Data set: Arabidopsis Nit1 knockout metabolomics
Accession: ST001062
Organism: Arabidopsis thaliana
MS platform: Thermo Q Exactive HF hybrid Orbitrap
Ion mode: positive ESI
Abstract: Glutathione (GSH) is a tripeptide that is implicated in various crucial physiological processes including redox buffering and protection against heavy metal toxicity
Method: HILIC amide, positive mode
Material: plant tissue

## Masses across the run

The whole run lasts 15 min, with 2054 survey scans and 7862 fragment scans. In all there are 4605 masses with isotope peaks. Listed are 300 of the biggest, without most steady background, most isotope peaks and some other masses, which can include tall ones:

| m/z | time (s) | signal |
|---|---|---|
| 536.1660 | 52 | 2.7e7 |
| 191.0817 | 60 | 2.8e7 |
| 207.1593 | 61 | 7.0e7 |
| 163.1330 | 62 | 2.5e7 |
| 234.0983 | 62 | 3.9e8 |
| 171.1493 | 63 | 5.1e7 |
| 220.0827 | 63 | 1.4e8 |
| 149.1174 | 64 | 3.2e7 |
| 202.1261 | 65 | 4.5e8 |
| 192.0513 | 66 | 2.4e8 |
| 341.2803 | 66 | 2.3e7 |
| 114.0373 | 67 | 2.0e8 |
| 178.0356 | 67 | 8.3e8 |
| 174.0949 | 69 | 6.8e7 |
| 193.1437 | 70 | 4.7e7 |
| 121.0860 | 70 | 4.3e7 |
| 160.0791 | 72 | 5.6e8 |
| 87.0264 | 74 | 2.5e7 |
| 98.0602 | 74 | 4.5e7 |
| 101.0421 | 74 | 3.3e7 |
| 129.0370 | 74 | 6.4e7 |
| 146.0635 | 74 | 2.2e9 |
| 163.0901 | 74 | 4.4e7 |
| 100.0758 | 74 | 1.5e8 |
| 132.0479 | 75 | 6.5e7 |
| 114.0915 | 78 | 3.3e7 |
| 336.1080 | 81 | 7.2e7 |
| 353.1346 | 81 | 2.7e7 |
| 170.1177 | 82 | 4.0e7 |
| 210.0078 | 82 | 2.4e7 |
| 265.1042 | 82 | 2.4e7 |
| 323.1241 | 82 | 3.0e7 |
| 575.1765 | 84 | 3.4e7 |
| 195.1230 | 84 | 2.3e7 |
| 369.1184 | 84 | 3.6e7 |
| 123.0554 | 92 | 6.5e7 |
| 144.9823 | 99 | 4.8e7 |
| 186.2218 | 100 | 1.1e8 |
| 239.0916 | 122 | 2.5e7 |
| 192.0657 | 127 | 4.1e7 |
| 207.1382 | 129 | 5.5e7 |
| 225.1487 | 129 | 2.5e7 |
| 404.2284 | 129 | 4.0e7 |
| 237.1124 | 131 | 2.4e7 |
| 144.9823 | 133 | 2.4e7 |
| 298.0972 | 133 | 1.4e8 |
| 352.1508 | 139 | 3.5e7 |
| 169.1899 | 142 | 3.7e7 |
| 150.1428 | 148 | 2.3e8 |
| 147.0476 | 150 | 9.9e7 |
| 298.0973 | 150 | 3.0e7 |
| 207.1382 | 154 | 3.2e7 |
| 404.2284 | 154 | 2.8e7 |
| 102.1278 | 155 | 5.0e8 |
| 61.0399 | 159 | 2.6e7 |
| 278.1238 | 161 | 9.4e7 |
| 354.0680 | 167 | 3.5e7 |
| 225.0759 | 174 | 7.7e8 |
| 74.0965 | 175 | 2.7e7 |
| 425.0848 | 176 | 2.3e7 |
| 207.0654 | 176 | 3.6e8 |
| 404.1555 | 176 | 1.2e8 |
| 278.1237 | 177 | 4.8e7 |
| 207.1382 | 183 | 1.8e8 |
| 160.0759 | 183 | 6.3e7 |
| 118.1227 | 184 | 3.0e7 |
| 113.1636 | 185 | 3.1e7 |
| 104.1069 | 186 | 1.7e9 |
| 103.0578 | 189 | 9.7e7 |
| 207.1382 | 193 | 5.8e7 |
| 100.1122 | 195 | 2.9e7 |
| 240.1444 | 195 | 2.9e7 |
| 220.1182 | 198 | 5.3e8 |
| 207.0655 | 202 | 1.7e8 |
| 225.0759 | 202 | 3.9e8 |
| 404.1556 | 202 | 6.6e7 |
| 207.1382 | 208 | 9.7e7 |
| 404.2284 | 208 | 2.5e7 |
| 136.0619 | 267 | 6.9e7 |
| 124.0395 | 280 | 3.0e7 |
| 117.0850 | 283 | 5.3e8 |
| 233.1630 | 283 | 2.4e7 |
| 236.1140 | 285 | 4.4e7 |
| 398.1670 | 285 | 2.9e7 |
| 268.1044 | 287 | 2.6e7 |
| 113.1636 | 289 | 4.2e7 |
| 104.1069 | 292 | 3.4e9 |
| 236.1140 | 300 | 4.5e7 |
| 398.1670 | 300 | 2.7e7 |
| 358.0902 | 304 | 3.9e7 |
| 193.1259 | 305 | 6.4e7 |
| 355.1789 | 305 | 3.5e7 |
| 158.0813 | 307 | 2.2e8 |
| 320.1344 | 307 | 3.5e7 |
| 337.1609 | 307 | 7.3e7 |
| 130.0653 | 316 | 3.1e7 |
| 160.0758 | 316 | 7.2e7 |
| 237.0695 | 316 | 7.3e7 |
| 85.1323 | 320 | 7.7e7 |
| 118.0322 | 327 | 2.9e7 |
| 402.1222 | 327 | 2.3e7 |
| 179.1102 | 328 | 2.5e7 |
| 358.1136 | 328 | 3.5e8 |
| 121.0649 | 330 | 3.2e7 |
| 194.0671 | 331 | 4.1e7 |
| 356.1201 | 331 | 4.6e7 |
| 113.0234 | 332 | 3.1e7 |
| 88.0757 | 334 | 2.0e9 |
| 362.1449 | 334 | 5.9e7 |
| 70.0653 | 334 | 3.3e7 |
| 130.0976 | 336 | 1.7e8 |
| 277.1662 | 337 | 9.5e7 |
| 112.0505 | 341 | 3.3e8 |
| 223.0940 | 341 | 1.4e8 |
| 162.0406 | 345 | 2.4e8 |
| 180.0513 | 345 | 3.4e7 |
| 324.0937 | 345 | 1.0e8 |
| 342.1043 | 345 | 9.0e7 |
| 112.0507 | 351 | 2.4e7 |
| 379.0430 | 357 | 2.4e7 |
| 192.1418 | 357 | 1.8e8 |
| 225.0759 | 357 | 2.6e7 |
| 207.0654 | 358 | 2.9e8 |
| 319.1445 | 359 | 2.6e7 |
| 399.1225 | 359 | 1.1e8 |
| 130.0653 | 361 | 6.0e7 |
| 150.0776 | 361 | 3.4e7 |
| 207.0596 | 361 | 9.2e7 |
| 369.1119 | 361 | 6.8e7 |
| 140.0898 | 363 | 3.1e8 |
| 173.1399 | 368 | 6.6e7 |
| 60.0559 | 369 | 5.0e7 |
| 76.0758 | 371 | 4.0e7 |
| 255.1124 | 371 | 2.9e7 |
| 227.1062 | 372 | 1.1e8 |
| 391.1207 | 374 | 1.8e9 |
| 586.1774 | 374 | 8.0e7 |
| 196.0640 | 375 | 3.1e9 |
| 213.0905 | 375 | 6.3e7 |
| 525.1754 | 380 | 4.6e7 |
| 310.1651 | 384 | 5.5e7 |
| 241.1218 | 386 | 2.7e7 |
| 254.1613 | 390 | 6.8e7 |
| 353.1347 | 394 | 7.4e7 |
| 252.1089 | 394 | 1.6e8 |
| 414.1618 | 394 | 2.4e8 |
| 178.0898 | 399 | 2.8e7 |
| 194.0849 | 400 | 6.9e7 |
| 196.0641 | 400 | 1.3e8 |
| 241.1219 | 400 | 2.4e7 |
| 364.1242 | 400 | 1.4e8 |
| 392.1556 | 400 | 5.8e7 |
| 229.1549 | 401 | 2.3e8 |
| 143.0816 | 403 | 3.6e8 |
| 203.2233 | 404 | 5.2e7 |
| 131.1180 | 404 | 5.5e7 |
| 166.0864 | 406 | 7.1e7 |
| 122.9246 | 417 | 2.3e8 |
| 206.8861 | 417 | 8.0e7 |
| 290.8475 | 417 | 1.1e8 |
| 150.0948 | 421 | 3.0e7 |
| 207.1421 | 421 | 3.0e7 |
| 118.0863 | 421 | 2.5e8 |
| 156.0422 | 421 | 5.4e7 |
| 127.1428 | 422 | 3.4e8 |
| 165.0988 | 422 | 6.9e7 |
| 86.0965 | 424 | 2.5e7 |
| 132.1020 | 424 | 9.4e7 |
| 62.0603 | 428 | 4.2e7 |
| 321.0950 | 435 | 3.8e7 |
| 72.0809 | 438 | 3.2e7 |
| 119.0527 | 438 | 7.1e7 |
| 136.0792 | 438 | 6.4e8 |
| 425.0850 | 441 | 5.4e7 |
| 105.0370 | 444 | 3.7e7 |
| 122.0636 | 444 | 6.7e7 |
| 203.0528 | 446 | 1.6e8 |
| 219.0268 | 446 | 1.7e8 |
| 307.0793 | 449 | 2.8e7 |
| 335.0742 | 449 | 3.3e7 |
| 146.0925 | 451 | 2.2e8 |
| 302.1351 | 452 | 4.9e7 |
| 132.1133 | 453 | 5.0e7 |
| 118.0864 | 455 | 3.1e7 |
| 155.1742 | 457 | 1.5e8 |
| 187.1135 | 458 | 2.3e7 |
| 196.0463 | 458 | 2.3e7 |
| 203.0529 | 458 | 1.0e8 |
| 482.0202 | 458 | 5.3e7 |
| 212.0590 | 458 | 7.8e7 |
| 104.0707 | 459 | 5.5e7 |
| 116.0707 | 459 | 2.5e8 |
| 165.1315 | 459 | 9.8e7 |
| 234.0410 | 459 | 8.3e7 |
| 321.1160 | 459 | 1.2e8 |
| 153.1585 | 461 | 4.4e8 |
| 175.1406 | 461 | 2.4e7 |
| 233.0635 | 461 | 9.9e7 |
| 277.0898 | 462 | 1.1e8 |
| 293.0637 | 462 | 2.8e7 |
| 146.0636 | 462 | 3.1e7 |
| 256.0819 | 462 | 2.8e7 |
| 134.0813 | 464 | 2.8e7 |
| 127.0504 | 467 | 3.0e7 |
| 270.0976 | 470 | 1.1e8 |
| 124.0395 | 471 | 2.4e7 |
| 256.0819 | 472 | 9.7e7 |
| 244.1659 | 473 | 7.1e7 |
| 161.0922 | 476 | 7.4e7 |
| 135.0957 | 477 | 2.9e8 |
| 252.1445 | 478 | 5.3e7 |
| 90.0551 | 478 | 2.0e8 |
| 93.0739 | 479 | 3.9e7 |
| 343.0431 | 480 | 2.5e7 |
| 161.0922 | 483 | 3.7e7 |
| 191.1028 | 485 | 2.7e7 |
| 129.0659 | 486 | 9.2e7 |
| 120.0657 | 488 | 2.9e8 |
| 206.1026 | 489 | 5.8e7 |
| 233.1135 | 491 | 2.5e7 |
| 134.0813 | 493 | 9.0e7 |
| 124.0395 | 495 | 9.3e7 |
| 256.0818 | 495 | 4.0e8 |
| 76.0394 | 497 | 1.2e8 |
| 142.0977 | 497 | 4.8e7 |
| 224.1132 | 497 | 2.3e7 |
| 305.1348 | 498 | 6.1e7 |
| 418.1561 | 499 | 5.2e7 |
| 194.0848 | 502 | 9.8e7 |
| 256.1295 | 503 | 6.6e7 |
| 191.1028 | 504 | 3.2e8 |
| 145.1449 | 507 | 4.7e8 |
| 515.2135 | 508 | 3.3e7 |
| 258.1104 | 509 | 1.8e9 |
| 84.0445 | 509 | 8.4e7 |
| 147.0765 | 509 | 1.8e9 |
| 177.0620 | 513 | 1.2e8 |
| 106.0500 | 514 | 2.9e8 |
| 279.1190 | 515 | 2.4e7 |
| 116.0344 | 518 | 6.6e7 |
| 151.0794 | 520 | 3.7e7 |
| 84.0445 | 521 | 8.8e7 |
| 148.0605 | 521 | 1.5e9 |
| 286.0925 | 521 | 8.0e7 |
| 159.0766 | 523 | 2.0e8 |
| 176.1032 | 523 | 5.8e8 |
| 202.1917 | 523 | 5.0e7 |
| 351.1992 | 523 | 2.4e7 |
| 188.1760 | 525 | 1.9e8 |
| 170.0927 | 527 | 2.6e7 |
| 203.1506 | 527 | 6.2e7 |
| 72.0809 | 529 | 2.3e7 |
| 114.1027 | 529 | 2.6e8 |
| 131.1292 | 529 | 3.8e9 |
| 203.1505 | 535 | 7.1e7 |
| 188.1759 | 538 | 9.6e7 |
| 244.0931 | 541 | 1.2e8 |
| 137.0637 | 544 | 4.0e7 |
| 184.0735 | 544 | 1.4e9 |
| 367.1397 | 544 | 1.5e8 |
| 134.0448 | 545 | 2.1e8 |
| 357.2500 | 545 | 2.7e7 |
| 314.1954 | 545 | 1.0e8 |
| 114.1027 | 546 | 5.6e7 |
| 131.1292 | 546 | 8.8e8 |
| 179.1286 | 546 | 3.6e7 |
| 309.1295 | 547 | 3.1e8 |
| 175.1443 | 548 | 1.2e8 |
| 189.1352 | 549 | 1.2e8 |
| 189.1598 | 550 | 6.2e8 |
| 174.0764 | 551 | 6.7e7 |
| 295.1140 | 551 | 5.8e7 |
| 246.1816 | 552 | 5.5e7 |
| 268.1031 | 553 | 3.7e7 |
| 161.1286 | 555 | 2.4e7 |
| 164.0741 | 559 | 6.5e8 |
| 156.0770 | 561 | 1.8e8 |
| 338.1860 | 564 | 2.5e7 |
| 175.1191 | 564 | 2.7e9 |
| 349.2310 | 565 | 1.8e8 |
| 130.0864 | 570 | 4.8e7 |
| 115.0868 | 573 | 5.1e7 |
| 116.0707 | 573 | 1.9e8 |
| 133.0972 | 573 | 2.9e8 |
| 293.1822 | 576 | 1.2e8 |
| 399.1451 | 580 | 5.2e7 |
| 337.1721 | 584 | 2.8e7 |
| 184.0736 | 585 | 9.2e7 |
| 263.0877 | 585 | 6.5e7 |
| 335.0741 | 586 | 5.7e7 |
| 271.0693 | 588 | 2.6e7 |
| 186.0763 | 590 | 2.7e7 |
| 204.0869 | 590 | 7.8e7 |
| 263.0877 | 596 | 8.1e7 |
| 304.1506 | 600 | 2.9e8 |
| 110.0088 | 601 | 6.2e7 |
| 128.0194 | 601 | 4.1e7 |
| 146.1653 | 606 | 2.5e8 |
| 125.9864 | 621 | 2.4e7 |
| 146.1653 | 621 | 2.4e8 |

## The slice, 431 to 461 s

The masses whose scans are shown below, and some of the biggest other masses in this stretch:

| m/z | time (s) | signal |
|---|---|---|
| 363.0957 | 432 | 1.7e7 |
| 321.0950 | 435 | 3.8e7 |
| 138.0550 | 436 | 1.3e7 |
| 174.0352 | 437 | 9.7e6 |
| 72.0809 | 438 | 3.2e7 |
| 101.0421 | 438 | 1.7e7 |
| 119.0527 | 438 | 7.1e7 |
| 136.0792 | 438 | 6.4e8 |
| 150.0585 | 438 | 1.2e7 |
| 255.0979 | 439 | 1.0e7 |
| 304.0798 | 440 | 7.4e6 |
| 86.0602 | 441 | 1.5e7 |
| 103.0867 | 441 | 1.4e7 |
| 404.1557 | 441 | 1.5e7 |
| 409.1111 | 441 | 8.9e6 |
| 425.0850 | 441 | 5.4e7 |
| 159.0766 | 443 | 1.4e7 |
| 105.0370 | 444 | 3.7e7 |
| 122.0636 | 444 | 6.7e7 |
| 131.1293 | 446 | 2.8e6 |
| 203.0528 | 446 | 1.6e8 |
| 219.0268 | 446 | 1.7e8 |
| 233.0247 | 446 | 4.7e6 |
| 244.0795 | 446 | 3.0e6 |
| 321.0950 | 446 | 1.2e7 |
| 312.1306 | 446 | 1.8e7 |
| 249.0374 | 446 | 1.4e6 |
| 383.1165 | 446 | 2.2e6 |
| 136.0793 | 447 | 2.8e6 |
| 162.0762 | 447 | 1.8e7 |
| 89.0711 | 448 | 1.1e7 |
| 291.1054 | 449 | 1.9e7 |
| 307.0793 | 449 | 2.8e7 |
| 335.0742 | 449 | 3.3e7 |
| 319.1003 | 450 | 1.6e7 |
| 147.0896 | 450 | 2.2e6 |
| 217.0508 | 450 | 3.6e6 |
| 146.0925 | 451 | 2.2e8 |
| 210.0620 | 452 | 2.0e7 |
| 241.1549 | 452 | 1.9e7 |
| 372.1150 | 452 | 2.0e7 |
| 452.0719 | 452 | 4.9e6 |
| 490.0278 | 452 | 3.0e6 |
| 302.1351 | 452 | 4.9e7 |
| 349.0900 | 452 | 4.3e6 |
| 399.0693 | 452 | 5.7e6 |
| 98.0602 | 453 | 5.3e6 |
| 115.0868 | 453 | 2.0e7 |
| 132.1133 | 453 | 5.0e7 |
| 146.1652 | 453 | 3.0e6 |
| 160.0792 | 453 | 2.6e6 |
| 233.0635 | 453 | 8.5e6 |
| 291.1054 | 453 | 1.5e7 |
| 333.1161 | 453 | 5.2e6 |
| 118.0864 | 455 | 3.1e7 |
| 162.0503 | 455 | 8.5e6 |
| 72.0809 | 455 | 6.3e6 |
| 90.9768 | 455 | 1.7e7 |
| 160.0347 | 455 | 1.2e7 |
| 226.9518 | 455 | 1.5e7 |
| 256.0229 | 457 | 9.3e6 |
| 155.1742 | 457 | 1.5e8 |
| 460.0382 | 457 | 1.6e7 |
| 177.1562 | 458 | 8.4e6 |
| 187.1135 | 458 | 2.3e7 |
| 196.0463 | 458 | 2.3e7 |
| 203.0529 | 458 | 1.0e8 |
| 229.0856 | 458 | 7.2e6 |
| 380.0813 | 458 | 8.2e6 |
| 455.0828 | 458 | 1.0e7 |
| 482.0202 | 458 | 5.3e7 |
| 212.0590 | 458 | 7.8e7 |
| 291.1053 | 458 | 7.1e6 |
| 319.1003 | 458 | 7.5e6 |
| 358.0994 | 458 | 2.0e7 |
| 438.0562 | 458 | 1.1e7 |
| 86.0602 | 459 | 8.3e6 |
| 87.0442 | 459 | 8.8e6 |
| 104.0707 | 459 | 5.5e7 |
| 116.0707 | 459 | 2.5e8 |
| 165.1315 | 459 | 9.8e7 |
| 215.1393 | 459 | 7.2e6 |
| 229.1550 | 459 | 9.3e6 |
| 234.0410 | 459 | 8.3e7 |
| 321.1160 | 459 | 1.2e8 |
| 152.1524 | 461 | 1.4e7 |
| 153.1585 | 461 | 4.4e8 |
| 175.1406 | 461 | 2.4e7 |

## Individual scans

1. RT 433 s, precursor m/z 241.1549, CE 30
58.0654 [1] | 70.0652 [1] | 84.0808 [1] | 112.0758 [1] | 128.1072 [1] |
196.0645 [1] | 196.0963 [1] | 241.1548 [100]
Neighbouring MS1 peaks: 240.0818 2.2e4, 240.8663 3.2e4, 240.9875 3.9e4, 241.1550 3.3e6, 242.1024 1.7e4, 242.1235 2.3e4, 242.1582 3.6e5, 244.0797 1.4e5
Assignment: Ion formula C12H21N2O3+; adduct and structure open. Confidence 1.00. Class: Carboxylic acids and derivatives.
Fragment ions:
- 58.0654 C3H8N+
- 70.0652 C4H8N+
- 84.0808 C5H10N+
- 112.0758 C6H10NO+
- 128.1072 C7H14NO+
- 196.0963 C10H14NO3+
- 241.1548 C12H21N2O3+ (precursor)

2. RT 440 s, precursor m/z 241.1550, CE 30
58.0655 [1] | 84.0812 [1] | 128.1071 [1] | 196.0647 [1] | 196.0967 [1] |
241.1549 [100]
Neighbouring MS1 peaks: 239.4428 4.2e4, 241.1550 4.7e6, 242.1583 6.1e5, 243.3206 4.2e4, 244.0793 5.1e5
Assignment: Ion formula C12H21N2O3+; adduct and structure open. Confidence 0.97.
Fragment ions:
- 58.0655 C3H8N+
- 84.0812 C5H10N+
- 128.1071 C7H14NO+
- 196.0967 C10H14NO3+
- 241.1549 C12H21N2O3+ (precursor)

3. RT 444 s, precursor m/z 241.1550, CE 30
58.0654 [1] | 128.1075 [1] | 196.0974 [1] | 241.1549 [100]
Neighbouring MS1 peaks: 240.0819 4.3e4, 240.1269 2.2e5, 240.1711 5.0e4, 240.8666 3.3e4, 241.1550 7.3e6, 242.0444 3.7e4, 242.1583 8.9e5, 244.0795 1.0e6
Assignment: Ion formula C12H21N2O3+; adduct and structure open. Confidence 0.97.
Fragment ions:
- 58.0654 C3H8N+
- 128.1075 C7H14NO+
- 196.0974 C10H14NO3+
- 241.1549 C12H21N2O3+ (precursor)

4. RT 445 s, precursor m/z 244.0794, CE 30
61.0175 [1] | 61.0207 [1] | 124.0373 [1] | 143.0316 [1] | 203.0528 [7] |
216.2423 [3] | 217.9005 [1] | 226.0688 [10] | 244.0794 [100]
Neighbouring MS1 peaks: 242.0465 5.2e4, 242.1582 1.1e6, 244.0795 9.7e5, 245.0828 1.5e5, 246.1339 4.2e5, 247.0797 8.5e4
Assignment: Likely formula C8H15NO6 ([M+Na]+, ion C8H15NNaO6+). Confidence 0.98. Class: Organooxygen compounds.
Fragment ions:
- 124.0373 C4H7NNaO2+
- 143.0316 C4H8NaO4+
- 203.0528 C6H12NaO6+
- 226.0688 C8H13NNaO5+
- 244.0794 C8H15NNaO6+ (precursor)
Chance of each structure for C8H15NO6 [M+Na]+:
- N#CCC(O)C(O)C(O)C(O)C(O)CO (in silico) 0.15
- N-Acetyl-D-Mannosamine, CC(=O)NC(C=O)C(O)C(O)C(O)CO 0.13
- N-acetylglucosamine, CC(=O)NC1C(O)OC(CO)C(O)C1O 0.06
- other 0.66

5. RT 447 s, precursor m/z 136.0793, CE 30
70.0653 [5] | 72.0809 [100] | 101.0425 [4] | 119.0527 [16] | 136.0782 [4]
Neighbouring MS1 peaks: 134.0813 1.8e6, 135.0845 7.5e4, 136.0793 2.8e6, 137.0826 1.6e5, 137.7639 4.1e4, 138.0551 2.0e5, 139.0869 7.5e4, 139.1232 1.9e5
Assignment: Likely formula C5H13NOS ([M+H]+, ion C5H14NOS+). Confidence 0.99.
Fragment ions:
- 70.0653 C4H8N+
- 72.0809 C4H10N+
- 119.0527 C5H11OS+
- 136.0782 C5H14NOS+ (precursor)
Chance of each structure for C5H13NOS [M+H]+:
- 4-methylsulfinylbutan-1-amine, CS(=O)CCCCN 0.30
- other 0.70

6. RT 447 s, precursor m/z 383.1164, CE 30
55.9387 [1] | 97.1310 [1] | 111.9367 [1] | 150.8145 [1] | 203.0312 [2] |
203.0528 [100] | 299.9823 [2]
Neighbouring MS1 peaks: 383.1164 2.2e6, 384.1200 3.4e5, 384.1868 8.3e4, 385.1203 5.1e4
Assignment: Best ion formula, uncertain: C12H24NaO12+. Confidence 0.51.
Fragment ions:
- 203.0528 C6H12NaO6+

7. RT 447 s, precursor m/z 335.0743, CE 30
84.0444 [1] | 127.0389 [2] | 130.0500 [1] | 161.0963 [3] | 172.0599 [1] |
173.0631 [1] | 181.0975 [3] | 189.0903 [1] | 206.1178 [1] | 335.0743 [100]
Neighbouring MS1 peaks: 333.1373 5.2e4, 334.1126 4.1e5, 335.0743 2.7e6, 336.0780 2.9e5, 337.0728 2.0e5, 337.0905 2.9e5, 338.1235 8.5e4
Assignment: Best ion formula, uncertain: C11H20KO9+. This ion alone may not settle the call.

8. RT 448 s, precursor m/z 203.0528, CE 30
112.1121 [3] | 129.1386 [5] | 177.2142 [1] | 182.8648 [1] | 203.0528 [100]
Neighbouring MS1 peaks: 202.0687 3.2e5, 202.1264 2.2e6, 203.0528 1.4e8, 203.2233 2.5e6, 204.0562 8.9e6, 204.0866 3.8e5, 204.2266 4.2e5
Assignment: Best ion formula, uncertain: C6H12NaO6+. This scan alone may not settle the call.

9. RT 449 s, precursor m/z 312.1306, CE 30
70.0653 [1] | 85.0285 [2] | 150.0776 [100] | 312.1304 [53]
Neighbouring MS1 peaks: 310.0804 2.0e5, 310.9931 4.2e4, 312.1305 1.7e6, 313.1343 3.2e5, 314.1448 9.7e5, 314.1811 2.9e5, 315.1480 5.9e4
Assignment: Likely formula C12H17N5O5 ([M+H]+, ion C12H18N5O5+). Confidence 0.97.
Fragment ions:
- 150.0776 C6H8N5+
- 312.1304 C12H18N5O5+ (precursor)

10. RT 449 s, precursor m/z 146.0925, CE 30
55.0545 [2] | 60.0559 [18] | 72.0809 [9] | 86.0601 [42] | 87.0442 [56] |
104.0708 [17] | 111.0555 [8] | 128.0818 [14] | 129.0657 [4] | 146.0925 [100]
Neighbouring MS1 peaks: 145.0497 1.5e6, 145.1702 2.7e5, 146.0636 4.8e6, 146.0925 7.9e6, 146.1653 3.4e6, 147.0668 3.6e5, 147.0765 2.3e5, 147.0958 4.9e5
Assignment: Neutral formula C5H11N3O2 ([M+H]+); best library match 4-guanidinobutanoic acid, SMILES NC(N)=NCCCC(=O)O. (Organic acids and derivatives / Carboxylic acids and derivatives).
Fragment ions:
- 72.0809 C4H10N+
- 86.0601 C4H8NO+
- 87.0442 C4H7O2+ (*CCCC(=O)O)
- 104.0708 C4H10NO2+
- 111.0555 C5H7N2O+
- 128.0818 C5H10N3O+
- 129.0657 C5H9N2O2+
- 146.0925 C5H12N3O2+ (precursor)

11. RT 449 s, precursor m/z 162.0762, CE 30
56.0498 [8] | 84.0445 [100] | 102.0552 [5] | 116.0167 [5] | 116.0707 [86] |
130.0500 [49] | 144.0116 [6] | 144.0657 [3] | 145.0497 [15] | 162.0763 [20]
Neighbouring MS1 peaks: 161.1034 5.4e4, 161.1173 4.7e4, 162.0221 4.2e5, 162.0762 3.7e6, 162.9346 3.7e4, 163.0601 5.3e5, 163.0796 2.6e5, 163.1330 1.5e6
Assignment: C6H11NO4, seen as [M+H]+. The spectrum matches Glutamic acid gamma methyl ester, COC(=O)CCC(N)C(=O)O (MSI level 2).
Fragment ions:
- 56.0498 C3H6N+
- 84.0445 C4H6NO+
- 102.0552 C4H8NO2+ (*CCC(N)C(=O)O)
- 116.0707 C5H10NO2+
- 130.0500 C5H8NO3+
- 144.0657 C6H10NO3+
- 145.0497 C6H9O4+
- 162.0763 C6H12NO4+ (precursor)

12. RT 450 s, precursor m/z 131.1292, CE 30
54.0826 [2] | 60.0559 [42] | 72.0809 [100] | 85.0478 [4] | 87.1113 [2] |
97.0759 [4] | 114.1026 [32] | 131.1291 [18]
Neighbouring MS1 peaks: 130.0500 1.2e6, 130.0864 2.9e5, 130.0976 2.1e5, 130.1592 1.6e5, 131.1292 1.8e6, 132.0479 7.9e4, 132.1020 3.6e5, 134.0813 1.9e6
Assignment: [M+H]+ of C5H14N4; probably Agmatine, N=C(N)NCCCCN or a near isomer. Confidence 0.87. Class: Organonitrogen compounds.
Fragment ions:
- 72.0809 C4H10N+
- 114.1026 C5H12N3+
- 131.1291 C5H15N4+ (precursor)
Chance of each structure for C5H14N4 [M+H]+:
- Agmatine, N=C(N)NCCCCN 0.47
- other 0.53

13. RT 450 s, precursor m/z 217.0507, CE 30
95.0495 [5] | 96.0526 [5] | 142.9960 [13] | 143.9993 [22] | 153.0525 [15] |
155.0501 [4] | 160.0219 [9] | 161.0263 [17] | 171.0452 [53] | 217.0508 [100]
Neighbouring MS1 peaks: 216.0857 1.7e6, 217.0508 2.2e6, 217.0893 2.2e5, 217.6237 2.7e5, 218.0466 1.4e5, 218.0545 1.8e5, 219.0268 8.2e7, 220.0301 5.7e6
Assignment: Best ion formula, uncertain: C7H14NaO4S+. Confidence 0.57.
Fragment ions:
- 95.0495 C6H7O+
- 153.0525 C6H10NaO3+
- 155.0501 C6H12NaOS+
- 161.0263 C6H9O3S+
- 171.0452 C6H12NaO2S+
- 217.0508 C7H14NaO4S+ (precursor)

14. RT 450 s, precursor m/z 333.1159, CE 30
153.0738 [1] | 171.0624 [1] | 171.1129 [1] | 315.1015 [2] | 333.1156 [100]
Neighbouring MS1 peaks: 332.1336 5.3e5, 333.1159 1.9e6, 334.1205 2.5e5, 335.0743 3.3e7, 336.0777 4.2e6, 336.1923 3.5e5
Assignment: Best ion formula, uncertain: C12H22NaO9+.

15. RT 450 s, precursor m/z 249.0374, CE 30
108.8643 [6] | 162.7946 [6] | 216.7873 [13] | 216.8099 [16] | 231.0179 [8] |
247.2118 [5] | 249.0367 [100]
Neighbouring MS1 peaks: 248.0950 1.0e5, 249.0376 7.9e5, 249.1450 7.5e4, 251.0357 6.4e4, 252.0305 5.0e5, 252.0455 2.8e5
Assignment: Reads as inorganic or metal-containing ion. Confidence 0.65.

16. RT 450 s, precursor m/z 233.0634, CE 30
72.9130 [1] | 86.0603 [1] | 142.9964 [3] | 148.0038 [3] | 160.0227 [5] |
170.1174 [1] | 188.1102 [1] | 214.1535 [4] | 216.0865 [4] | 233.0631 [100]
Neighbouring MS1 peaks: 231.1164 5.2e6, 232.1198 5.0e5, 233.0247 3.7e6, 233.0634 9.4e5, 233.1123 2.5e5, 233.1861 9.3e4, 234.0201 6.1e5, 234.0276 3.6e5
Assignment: Ion formula C7H14NaO7+; adduct and structure open. This scan alone may not settle the call. The spectrum may be mixed.

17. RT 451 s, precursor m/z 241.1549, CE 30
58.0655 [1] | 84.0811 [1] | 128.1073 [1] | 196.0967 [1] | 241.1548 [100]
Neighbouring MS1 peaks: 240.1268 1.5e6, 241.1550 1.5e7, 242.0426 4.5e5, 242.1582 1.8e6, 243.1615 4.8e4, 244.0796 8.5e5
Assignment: Ion formula C12H21N2O3+; adduct and structure open. Confidence 0.98.
Fragment ions:
- 58.0655 C3H8N+
- 84.0811 C5H10N+
- 128.1073 C7H14NO+
- 196.0967 C10H14NO3+
- 241.1548 C12H21N2O3+ (precursor)

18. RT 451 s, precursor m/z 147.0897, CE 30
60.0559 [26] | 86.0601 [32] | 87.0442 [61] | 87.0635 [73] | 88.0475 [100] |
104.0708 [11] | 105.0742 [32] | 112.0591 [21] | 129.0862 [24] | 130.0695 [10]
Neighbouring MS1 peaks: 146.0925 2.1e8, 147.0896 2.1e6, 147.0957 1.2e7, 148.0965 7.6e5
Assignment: By mass alone: 104.0708 C4H10NO2+, 87.0442 C4H7O2+, 86.0601 C4H8NO+. The spectrum may be mixed.

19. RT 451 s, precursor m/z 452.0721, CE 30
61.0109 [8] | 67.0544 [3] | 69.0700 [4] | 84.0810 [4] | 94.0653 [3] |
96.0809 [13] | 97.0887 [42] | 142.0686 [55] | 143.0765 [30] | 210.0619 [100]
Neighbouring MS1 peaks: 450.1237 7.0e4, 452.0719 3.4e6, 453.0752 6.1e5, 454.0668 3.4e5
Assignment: [M+H]+ of C13H25NO10S3, probably (Methylsulfinyl)pentyl glucosinolate, C[S+]([O-])CCCCCC(=NOS(=O)(=O)O)SC1OC(CO)C(O)C(O)C1O. Confidence 0.87. Class: Organooxygen compounds.
Fragment ions:
- 61.0109 C2H5S+
- 69.0700 C5H9+
- 96.0809 C6H10N+
- 142.0686 C7H12NS+
Chance of each structure for C13H25NO10S3 [M+H]+:
- (Methylsulfinyl)pentyl glucosinolate, C[S+]([O-])CCCCCC(=NOS(=O)(=O)O)SC1OC(CO)C(O)C(O)C1O 0.87
- other 0.13

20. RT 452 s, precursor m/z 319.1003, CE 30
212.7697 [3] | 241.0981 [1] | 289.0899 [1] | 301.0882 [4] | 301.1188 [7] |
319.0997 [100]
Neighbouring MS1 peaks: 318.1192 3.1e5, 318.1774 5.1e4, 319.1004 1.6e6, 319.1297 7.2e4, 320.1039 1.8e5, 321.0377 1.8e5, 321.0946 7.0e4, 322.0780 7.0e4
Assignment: Ion formula C11H20NaO9+; adduct and structure open. This scan alone may not settle the call.

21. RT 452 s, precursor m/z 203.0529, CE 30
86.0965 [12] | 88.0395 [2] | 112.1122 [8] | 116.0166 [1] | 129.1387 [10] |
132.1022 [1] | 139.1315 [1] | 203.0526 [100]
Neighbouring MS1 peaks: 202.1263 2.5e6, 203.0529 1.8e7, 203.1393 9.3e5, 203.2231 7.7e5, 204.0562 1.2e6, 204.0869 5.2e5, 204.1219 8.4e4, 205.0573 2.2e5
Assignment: No confident match or formula.

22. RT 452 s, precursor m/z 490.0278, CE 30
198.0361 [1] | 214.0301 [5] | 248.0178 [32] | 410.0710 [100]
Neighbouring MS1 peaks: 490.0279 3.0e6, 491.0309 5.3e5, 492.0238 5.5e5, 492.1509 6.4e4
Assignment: Elutes with scan 19, and together they fit one molecule, C13H25NO10S3, as [M+H]+ there and [M+K]+ here. The ion is then C13H25KNO10S3+.
Fragment ions:
- 214.0301 C7H13KNO2S+
- 410.0710 C13H25KNO7S2+

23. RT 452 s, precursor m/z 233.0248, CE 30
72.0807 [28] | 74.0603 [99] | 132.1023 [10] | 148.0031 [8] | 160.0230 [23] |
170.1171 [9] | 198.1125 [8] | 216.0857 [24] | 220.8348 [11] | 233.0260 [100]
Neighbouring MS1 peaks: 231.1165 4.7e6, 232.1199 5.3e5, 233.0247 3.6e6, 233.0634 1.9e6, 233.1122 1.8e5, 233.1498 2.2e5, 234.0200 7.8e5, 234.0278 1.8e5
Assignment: By mass alone: 74.0603 C3H8NO+.

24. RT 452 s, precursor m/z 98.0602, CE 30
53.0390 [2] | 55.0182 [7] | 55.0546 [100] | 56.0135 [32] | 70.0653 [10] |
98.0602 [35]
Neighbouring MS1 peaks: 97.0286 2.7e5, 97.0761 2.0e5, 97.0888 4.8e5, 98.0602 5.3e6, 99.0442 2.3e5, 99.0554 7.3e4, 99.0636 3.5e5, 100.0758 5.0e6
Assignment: Ion formula C5H8NO+; adduct and structure open. Possibly formed in the source. Confidence 1.00.
Fragment ions:
- 55.0182 C3H3O+
- 55.0546 C4H7+
- 56.0135 C2H2NO+
- 70.0653 C4H8N+
- 98.0602 C5H8NO+ (precursor)

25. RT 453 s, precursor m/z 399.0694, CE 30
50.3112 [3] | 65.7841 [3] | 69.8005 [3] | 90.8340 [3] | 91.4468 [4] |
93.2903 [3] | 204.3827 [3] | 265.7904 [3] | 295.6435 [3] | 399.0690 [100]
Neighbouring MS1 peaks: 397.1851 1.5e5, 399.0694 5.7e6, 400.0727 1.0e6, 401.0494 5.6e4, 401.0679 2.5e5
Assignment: Ion formula C15H20KO10+; adduct and structure open. This ion alone may not settle the call.

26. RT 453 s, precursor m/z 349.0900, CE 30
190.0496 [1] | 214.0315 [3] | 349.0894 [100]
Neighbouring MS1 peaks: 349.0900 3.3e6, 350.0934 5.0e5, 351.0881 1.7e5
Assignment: Likely formula C12H22O9 ([M+K]+, ion C12H22KO9+). This ion alone may not settle the call. Confidence 0.90.

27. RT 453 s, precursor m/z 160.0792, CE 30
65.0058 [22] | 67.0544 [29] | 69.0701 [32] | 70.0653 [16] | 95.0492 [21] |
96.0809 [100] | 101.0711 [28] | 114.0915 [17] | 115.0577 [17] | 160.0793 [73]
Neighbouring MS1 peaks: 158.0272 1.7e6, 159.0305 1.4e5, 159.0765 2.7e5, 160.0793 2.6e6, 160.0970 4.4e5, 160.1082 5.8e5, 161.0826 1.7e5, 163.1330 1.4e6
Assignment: Likely formula C7H13NOS ([M+H]+, ion C7H14NOS+). Confidence 0.88.
Fragment ions:
- 65.0058 CH5OS+
- 67.0544 C5H7+
- 69.0701 C5H9+
- 70.0653 C4H8N+
- 95.0492 C6H7O+
- 96.0809 C6H10N+
- 114.0915 C6H12NO+
- 115.0577 C6H11S+
- 160.0793 C7H14NOS+ (precursor)
Chance of each structure for C7H13NOS [M+H]+:
- 6-methylsulfinylhexanenitrile, C[S+]([O-])CCCCCC#N 0.41
- 6-(methylthio)hexanenitrile oxide, CSCCCCCC#[N+][O-] 0.09
- other 0.50

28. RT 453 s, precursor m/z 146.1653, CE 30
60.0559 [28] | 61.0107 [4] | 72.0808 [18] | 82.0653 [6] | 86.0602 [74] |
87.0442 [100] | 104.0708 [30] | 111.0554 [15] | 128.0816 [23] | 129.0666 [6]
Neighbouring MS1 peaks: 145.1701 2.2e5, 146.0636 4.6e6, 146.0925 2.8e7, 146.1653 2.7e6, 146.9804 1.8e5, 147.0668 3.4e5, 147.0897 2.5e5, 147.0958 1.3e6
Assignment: Ion formula C7H20N3+; adduct and structure open. Some main peaks are unassigned, so the spectrum may be mixed. The spectrum may be mixed.

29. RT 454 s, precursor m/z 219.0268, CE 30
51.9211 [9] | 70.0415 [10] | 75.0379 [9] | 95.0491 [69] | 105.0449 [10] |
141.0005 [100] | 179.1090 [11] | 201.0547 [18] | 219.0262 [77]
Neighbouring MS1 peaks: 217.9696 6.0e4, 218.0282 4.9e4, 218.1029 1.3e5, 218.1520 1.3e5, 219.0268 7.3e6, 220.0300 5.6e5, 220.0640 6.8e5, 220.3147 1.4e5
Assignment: Appears at about the same time as scan 8, and the two masses fit one molecule, C6H12O6, as [M+Na]+ there and [M+K]+ here. From this scan alone: By mass alone: 95.0491 C6H7O+.

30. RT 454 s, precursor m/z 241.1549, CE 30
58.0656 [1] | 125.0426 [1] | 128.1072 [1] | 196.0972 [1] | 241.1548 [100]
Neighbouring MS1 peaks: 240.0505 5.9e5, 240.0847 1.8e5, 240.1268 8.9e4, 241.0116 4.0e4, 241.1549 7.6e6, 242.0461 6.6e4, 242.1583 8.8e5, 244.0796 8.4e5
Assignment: Ion formula C12H21N2O3+; adduct and structure open. Confidence 0.97.
Fragment ions:
- 58.0656 C3H8N+
- 128.1072 C7H14NO+
- 196.0972 C10H14NO3+
- 241.1548 C12H21N2O3+ (precursor)

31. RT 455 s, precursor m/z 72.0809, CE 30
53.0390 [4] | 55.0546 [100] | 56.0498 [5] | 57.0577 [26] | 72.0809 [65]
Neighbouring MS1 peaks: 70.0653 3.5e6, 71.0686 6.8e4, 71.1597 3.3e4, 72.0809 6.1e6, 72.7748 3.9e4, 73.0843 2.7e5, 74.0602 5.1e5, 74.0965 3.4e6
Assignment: Ion formula C4H10N+; adduct and structure open. Possibly formed in the source. Confidence 1.00.
Fragment ions:
- 55.0546 C4H7+
- 56.0498 C3H6N+
- 72.0809 C4H10N+ (precursor)

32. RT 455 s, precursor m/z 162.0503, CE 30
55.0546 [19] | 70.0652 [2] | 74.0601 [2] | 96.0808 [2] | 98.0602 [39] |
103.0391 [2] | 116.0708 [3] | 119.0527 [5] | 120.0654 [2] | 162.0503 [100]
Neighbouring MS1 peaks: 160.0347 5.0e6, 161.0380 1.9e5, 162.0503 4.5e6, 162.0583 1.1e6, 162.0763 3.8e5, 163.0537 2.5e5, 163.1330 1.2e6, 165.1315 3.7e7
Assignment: No confident match or formula.

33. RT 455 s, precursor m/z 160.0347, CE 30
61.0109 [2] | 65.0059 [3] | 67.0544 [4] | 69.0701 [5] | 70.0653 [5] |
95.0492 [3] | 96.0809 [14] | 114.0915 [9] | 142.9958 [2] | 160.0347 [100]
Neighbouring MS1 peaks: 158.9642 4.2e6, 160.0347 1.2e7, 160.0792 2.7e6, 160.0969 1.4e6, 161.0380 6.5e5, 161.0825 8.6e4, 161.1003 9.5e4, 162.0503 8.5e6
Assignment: No confident match or formula.

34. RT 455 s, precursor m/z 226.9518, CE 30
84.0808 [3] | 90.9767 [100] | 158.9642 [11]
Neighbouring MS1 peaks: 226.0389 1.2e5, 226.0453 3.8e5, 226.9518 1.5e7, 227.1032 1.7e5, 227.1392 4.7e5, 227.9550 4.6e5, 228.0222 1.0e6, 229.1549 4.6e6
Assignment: Reads as salt cluster ion. Confidence 0.80.

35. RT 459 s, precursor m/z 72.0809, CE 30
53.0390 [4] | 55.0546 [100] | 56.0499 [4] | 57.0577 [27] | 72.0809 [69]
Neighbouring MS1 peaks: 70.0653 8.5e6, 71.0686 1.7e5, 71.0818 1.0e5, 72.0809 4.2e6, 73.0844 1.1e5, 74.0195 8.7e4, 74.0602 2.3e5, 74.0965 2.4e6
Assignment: Ion formula C4H10N+; adduct and structure open. Confidence 1.00.
Fragment ions:
- 55.0546 C4H7+
- 56.0499 C3H6N+
- 72.0809 C4H10N+ (precursor)

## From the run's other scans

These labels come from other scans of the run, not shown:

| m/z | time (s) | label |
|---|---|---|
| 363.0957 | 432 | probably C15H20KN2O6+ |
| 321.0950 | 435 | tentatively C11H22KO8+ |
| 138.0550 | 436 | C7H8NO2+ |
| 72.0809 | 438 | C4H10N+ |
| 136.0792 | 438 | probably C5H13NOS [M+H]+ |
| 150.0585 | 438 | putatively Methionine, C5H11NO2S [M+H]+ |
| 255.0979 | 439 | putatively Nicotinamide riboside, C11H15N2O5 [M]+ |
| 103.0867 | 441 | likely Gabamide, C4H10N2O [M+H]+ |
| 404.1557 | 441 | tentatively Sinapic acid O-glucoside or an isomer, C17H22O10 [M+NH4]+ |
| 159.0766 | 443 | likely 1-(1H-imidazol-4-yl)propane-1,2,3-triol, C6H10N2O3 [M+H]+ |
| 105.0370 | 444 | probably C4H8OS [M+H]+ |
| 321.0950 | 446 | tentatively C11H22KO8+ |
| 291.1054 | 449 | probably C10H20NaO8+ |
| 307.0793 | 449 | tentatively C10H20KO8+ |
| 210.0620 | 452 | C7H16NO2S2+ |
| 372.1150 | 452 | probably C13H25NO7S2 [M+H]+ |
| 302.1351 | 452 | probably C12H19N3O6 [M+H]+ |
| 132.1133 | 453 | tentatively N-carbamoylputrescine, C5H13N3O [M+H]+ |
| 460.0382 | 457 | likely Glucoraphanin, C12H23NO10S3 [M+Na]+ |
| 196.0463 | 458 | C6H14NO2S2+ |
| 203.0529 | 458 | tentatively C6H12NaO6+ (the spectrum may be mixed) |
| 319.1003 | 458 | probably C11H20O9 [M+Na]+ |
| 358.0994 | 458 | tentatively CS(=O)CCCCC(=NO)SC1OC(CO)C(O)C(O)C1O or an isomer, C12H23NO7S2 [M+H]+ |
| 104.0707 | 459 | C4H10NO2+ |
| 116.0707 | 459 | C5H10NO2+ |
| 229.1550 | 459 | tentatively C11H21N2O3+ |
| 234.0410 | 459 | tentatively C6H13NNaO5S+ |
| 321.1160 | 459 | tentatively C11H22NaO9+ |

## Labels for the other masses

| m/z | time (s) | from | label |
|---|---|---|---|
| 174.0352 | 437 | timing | probably [M+K]+ of the molecule that gives 136.0792 (C5H13NOS) |
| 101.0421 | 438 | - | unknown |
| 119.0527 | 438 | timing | probably [M+H-NH3]+ of the molecule that gives 136.0792 (C5H13NOS) |
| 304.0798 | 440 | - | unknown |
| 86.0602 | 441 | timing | probably [M+H-NH3]+ of the molecule that gives 103.0867 (likely Gabamide) |
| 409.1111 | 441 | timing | probably [M+Na]+ of the molecule that gives 404.1557 (tentatively Sinapic acid O-glucoside or an isomer) |
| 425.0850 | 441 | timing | probably [M+K]+ of the molecule that gives 404.1557 (tentatively Sinapic acid O-glucoside or an isomer) |
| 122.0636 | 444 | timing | probably [M+NH4]+ of the molecule that gives 105.0370 (C4H8OS) |
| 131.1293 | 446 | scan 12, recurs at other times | likely Agmatine or an isomer, C5H14N4 [M+H]+ (perhaps background, or a peak's tail) |
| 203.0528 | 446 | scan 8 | tentatively C6H12NaO6+, which with 219.0268 and 383.1165 fits [M+Na]+ of C6H12O6 |
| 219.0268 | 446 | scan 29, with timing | probably [M+K]+ of the molecule that gives 203.0528 (tentatively C6H12O6) |
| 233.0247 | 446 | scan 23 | unknown |
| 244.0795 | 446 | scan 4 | probably C8H15NO6 [M+Na]+ |
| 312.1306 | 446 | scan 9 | probably C12H17N5O5 [M+H]+ |
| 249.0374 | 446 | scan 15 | probably an inorganic or metal-containing ion |
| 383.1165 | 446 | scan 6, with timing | probably [2M+Na]+ of the molecule that gives 203.0528 (tentatively C6H12O6) |
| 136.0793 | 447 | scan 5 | probably C5H13NOS [M+H]+ |
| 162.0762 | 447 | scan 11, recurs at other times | putatively Glutamic acid gamma methyl ester, C6H11NO4 [M+H]+ (perhaps background, or a peak's tail) |
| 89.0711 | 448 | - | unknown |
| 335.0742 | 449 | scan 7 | tentatively C11H20KO9+ |
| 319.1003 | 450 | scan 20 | probably C11H20NaO9+ |
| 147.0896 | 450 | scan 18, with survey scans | probably an isotope peak of 146.0925 |
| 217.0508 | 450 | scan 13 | tentatively C7H14NaO4S+ |
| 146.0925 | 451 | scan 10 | putatively 4-guanidinobutanoic acid, C5H11N3O2 [M+H]+ |
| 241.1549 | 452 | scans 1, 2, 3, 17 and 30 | C12H21N2O3+ |
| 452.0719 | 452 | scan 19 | likely (Methylsulfinyl)pentyl glucosinolate, C13H25NO10S3 [M+H]+ |
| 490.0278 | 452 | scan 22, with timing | probably [M+K]+ of the molecule that gives 452.0719 (likely (Methylsulfinyl)pentyl glucosinolate) |
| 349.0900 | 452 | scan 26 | probably C12H22O9 [M+K]+ |
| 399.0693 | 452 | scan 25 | probably C15H20KO10+ |
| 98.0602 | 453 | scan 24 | C5H8NO+ |
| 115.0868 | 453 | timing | probably [M+H-NH3]+ of the molecule that gives 132.1133 (tentatively N-carbamoylputrescine) |
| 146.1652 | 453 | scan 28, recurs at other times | probably C7H20N3+ (the spectrum may be mixed) (perhaps background, or a peak's tail) |
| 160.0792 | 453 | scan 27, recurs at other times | probably C7H13NOS [M+H]+ (perhaps background, or a peak's tail) |
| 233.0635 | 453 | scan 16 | probably C7H14NaO7+ (the spectrum may be mixed) |
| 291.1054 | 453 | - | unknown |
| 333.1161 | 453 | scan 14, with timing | probably [M+Na]+ of the molecule that gives 349.0900 (C12H22O9) |
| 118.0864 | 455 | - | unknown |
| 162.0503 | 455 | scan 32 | unknown |
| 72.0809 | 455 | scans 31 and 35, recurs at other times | C4H10N+ (perhaps background, or a peak's tail) |
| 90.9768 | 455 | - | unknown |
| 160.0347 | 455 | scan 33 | unknown |
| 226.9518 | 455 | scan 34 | probably a salt cluster ion |
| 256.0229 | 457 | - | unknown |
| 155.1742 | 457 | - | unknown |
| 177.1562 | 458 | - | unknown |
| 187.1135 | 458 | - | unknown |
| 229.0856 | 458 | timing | probably [M+NH4]+ of the molecule that gives 234.0410 (tentatively C6H13NO5S) |
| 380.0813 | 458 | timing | probably [M+Na]+ of the molecule that gives 358.0994 (tentatively CS(=O)CCCCC(=NO)SC1OC(CO)C(O)C(O)C1O or an isomer) |
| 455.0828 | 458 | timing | probably [M+NH4]+ of the molecule that gives 460.0382 (likely Glucoraphanin) |
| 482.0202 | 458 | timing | probably [M+2Na-H]+ of the molecule that gives 460.0382 (likely Glucoraphanin) |
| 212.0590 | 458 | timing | probably [M+H]+ of the molecule that gives 234.0410 (tentatively C6H13NO5S) |
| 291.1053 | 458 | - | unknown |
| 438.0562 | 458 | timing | probably [M+H]+ of the molecule that gives 460.0382 (likely Glucoraphanin) |
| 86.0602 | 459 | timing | probably [M+H-H2O]+ of the molecule that gives 104.0707 (C4H9NO2) |
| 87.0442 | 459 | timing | probably [M+H-NH3]+ of the molecule that gives 104.0707 (C4H9NO2) |
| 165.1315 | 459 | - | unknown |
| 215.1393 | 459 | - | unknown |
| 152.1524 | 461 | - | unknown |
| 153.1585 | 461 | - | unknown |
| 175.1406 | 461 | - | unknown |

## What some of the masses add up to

- At 438 s, 3 masses probably come from one molecule, C5H13NOS: 136.0792 [M+H]+, 174.0352 [M+K]+ and 119.0527 [M+H-NH3]+.
- At 441 s, 2 masses probably come from one molecule, likely Gabamide (C4H10N2O): 103.0867 [M+H]+ and 86.0602 [M+H-NH3]+.
- At 441 s, 3 masses probably come from one molecule, tentatively Sinapic acid O-glucoside or an isomer (C17H22O10): 404.1557 [M+NH4]+, 409.1111 [M+Na]+ and 425.0850 [M+K]+.
- At 444 s, 2 masses probably come from one molecule, C4H8OS: 105.0370 [M+H]+ and 122.0636 [M+NH4]+.
- At 446 s, 3 masses probably come from one molecule, C6H12O6: 203.0528 [M+Na]+, 219.0268 [M+K]+ and 383.1165 [2M+Na]+.
- At 452 s, 2 masses probably come from one molecule, likely (Methylsulfinyl)pentyl glucosinolate (C13H25NO10S3): 452.0719 [M+H]+ and 490.0278 [M+K]+.
- At 452 s, 2 masses probably come from one molecule, C12H22O9: 349.0900 [M+K]+ and 333.1161 [M+Na]+.
- At 453 s, 2 masses probably come from one molecule, tentatively N-carbamoylputrescine (C5H13N3O): 132.1133 [M+H]+ and 115.0868 [M+H-NH3]+.
- At 457 s, 4 masses probably come from one molecule, likely Glucoraphanin (C12H23NO10S3): 460.0382 [M+Na]+, 438.0562 [M+H]+, 455.0828 [M+NH4]+ and 482.0202 [M+2Na-H]+.
- At 458 s, 2 masses probably come from one molecule, tentatively CS(=O)CCCCC(=NO)SC1OC(CO)C(O)C(O)C1O or an isomer (C12H23NO7S2): 358.0994 [M+H]+ and 380.0813 [M+Na]+.
- At 459 s, 3 masses probably come from one molecule, C6H13NO5S: 234.0410 [M+Na]+, 212.0590 [M+H]+ and 229.0856 [M+NH4]+.
- At 459 s, 3 masses probably come from one molecule, C4H9NO2: 104.0707 [M+H]+, 86.0602 [M+H-H2O]+ and 87.0442 [M+H-NH3]+.